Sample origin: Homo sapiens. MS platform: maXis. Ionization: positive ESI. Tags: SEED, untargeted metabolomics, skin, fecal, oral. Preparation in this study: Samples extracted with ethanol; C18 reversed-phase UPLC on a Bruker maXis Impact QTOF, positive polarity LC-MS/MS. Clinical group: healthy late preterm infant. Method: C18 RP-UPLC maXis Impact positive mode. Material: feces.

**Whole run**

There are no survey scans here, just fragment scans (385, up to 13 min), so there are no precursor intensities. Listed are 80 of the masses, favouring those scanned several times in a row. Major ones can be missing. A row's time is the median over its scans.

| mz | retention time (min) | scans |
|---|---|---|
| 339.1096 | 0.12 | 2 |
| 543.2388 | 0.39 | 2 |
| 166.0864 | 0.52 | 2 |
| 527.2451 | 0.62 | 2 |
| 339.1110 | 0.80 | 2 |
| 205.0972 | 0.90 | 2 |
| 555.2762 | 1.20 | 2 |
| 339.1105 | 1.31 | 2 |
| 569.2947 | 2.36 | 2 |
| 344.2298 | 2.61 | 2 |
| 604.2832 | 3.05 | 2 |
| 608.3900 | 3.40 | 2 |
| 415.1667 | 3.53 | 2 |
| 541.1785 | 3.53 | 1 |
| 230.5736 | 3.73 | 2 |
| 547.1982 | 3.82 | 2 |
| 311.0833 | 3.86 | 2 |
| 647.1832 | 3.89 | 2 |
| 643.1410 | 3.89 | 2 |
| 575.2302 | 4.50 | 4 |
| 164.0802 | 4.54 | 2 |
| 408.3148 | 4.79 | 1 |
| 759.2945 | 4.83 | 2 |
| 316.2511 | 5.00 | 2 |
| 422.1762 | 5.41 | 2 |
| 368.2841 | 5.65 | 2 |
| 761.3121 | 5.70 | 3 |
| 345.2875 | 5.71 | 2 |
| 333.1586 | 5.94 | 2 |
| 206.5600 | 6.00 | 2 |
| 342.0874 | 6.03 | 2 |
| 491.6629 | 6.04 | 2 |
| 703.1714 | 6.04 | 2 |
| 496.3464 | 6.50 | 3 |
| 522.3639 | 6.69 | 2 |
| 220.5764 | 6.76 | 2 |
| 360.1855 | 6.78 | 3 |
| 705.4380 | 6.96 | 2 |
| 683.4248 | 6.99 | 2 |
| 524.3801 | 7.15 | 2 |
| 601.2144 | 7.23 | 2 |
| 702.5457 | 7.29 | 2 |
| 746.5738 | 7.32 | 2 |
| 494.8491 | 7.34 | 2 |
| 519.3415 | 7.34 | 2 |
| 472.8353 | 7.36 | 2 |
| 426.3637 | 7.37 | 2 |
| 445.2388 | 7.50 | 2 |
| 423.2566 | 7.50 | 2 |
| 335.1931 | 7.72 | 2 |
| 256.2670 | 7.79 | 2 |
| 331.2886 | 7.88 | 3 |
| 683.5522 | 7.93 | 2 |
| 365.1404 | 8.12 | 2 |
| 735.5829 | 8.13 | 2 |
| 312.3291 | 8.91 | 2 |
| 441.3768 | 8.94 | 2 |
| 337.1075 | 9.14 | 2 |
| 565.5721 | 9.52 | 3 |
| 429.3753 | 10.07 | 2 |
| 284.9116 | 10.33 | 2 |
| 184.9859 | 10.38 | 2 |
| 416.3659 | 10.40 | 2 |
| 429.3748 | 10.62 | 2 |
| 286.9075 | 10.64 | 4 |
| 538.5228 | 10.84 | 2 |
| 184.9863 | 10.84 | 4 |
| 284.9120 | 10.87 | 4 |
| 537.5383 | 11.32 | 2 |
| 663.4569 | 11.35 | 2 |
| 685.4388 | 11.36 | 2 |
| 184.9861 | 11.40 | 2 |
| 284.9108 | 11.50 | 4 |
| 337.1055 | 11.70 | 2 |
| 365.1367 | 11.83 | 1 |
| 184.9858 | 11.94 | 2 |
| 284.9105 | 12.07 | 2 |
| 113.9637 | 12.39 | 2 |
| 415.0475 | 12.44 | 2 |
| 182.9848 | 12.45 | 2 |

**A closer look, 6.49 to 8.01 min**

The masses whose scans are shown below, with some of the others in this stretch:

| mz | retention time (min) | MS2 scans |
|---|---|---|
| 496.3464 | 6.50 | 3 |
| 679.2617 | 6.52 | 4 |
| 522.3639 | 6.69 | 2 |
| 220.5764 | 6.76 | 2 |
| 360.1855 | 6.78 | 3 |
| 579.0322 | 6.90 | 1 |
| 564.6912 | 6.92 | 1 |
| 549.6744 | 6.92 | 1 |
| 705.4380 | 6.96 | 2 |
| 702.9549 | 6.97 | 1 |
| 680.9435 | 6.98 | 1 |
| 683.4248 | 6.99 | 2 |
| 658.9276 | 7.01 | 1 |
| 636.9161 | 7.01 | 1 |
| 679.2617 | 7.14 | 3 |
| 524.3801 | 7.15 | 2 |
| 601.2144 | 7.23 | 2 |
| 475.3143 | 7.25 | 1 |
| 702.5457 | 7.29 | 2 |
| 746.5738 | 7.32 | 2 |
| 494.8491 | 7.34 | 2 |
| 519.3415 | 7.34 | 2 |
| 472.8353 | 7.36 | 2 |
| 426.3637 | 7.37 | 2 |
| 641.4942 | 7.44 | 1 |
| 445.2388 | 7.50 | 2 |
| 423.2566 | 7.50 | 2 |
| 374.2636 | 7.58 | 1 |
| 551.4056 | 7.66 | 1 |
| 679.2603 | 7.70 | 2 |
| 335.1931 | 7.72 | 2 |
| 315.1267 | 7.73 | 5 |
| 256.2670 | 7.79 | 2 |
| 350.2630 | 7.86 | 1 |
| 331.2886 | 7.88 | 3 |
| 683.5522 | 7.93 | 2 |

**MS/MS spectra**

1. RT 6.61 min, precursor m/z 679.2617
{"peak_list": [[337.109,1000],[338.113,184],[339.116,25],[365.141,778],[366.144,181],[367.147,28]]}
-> Ranked ion formulas (unconfirmed): C33H43O15+, score 0.43.

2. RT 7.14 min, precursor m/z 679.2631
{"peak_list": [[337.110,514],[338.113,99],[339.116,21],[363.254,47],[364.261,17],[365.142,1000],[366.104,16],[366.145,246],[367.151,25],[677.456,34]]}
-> Ranked ion formulas (unconfirmed): C33H43O15+, score 0.25.

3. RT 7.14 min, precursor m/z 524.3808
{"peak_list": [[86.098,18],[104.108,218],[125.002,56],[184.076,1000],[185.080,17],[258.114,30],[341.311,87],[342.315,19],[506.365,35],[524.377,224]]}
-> Fragments with one fitting formula: 104.108 C5H14NO+. Commonly read as 104.108 (choline), though other structures fit. Ranked ion formulas (unconfirmed): C26H54NO9+, score 0.55.

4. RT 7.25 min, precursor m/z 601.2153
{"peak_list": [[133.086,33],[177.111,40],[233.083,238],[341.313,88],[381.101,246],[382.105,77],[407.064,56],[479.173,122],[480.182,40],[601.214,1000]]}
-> Tentative composition C25H38NaO15+. The call may need more than this one scan. (p = 0.57).
Peaks:
- 133.086 C6H13O3+
- 177.111 C8H17O4+
- 233.083 C13H13O4+
- 601.214 C25H38NaO15+ precursor

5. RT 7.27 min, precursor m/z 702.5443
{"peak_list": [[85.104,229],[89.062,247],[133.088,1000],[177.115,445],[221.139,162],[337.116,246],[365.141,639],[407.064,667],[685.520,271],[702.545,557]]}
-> Tentative composition C35H76NO12+.

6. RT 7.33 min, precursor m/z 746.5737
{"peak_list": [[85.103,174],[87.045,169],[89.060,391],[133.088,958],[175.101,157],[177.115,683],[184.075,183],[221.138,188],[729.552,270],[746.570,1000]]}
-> Neutral losses: NH3 to 729.552. Fragments with one fitting formula: 89.060 C4H9O2+, 87.045 C4H7O2+. Commonly read as 89.060 (polyethylene glycol unit), though other structures fit.

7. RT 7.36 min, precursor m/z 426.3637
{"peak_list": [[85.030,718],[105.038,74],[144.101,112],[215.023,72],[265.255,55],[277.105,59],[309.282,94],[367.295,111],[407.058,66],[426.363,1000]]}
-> Composition C25H48NO4+; not identified further. (p = 0.93). Class: Fatty Acyls. This scan alone may not settle the call.
Peaks:
- 85.030 C4H5O2+
- 144.101 C7H14NO2+
- 265.255 C18H33O+ (loss of C7H15NO3)
- 309.282 C20H37O2+ (loss of C5H11NO2)
- 426.363 C25H48NO4+ precursor

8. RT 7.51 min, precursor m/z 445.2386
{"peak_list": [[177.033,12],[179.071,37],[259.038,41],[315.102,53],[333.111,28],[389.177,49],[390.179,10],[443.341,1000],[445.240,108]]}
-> Composition C20H39NaO7P+; not identified further. This ion alone may not settle the call. Much of the strong signal is not assigned to this ion.

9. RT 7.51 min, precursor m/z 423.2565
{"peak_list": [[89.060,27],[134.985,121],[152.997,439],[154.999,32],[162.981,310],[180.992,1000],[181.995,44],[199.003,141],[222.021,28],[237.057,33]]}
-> [M+H]+ of C20H39O7P; best candidate, uncertain: dibutyl 2-dibutoxyphosphorylbutanedioate, CCCCOC(=O)CC(C(=O)OCCCC)P(=O)(OCCCC)OCCCC. This scan alone may not settle the call. (p = 0.51).
Peaks:
- 134.985 C3H4O4P+
- 180.992 C4H6O6P+
Ranked candidates for C20H39O7P [M+H]+:
- 0.51 dibutyl 2-dibutoxyphosphorylbutanedioate, CCCCOC(=O)CC(C(=O)OCCCC)P(=O)(OCCCC)OCCCC
- 0.49 other

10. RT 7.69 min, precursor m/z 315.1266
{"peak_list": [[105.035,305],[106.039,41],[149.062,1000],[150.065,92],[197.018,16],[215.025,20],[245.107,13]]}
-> Likely Diethylene glycol dibenzoate, O=C(OCCOCCOC(=O)c1ccccc1)c1ccccc1 or a close isomer (C18H18O5, [M+H]+). (p = 0.89).
Peaks:
- 105.035 C7H5O+
- 149.062 C9H9O2+ (loss of C9H10O3)
Ranked candidates for C18H18O5 [M+H]+:
- 0.45 Diethylene glycol dibenzoate, O=C(OCCOCCOC(=O)c1ccccc1)c1ccccc1
- 0.55 other

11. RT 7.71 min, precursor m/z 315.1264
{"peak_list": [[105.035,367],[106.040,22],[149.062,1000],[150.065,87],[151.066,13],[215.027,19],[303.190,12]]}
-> Likely Diethylene glycol dibenzoate, O=C(OCCOCCOC(=O)c1ccccc1)c1ccccc1 or a close isomer (C18H18O5, [M+H]+). (p = 0.89).
Peaks:
- 105.035 C7H5O+
- 149.062 C9H9O2+ (loss of C9H10O3)
Ranked candidates for C18H18O5 [M+H]+:
- 0.45 Diethylene glycol dibenzoate, O=C(OCCOCCOC(=O)c1ccccc1)c1ccccc1
- 0.55 other

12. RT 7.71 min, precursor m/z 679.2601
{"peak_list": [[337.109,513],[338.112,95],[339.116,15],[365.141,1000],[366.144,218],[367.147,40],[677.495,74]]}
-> Ranked ion formulas (unconfirmed): C33H43O15+, score 0.38.

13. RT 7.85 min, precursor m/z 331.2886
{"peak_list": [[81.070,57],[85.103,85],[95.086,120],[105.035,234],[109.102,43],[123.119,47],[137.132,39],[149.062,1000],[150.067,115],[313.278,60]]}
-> Composition C19H39O4+; not identified further. This scan alone may not settle the call. Much of the strong signal is not assigned to this ion.

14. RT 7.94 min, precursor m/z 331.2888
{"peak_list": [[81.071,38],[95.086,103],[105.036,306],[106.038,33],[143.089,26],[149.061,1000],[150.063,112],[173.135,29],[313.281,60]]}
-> Tentative composition C19H39O4+. This scan alone may not settle the call. Much of the strong signal is not assigned to this ion.

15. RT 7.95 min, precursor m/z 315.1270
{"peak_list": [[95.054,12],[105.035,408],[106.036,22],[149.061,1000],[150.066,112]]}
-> Likely Diethylene glycol dibenzoate, O=C(OCCOCCOC(=O)c1ccccc1)c1ccccc1 or a close isomer (C18H18O5, [M+H]+). (p = 0.89).
Peaks:
- 105.035 C7H5O+
- 149.061 C9H9O2+ (loss of C9H10O3)
Ranked candidates for C18H18O5 [M+H]+:
- 0.45 Diethylene glycol dibenzoate, O=C(OCCOCCOC(=O)c1ccccc1)c1ccccc1
- 0.55 other

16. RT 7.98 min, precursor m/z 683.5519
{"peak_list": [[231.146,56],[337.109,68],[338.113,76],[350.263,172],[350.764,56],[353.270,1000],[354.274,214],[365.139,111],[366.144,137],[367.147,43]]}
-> Tentative composition C38H76NaO8+. This scan alone may not settle the call. (p = 0.70)

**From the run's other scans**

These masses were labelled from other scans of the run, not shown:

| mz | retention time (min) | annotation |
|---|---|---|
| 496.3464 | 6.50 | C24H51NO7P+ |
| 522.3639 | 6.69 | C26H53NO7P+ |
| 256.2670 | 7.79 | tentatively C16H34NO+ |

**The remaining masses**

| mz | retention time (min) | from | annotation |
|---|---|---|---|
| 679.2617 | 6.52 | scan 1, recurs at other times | unassigned (perhaps background, or a peak's tail) |
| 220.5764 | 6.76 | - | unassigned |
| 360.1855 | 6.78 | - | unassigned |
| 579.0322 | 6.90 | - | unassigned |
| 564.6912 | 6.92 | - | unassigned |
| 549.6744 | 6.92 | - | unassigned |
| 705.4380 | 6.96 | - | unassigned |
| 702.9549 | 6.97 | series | likely a PEG-type polymer or detergent, in a series with steps of C2H4O |
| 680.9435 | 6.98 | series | likely a PEG-type polymer or detergent, in a series with steps of C2H4O |
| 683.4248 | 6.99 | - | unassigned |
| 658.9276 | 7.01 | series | likely a PEG-type polymer or detergent, in a series with steps of C2H4O |
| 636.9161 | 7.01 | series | likely a PEG-type polymer or detergent, in a series with steps of C2H4O |
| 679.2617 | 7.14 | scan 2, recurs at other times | unassigned (perhaps background, or a peak's tail) |
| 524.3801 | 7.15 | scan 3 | unassigned |
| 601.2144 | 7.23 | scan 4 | tentatively C25H38NaO15+ |
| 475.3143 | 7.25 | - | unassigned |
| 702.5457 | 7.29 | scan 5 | tentatively C35H76NO12+ |
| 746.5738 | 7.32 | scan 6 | unassigned |
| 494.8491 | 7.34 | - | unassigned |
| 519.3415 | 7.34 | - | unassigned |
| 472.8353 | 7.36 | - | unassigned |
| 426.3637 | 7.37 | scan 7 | probably C25H48NO4+ |
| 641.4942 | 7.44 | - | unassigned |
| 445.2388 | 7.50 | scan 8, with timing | probably [M+Na]+ of the molecule that gives 423.2566 (tentatively dibutyl 2-dibutoxyphosphorylbutanedioate), usually a lab contaminant |
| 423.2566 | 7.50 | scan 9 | tentatively dibutyl 2-dibutoxyphosphorylbutanedioate, C20H39O7P [M+H]+, usually a lab contaminant |
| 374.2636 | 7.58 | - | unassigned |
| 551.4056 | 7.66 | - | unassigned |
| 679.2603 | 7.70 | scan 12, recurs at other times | unassigned (perhaps background, or a peak's tail) |
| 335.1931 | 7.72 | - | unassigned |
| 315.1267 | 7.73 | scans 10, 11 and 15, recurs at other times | likely Diethylene glycol dibenzoate or an isomer, C18H18O5 [M+H]+, usually a lab contaminant (perhaps background, or a peak's tail) |
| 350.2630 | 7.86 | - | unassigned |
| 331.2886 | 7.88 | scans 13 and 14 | probably C19H39O4+ (the spectrum may be mixed) |
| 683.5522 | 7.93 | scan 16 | tentatively C38H76NaO8+ |

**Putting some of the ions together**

- At 7.50 min, 2 masses probably come from one molecule, tentatively dibutyl 2-dibutoxyphosphorylbutanedioate (C20H39O7P), usually a lab contaminant: 423.2566 [M+H]+ and 445.2388 [M+Na]+.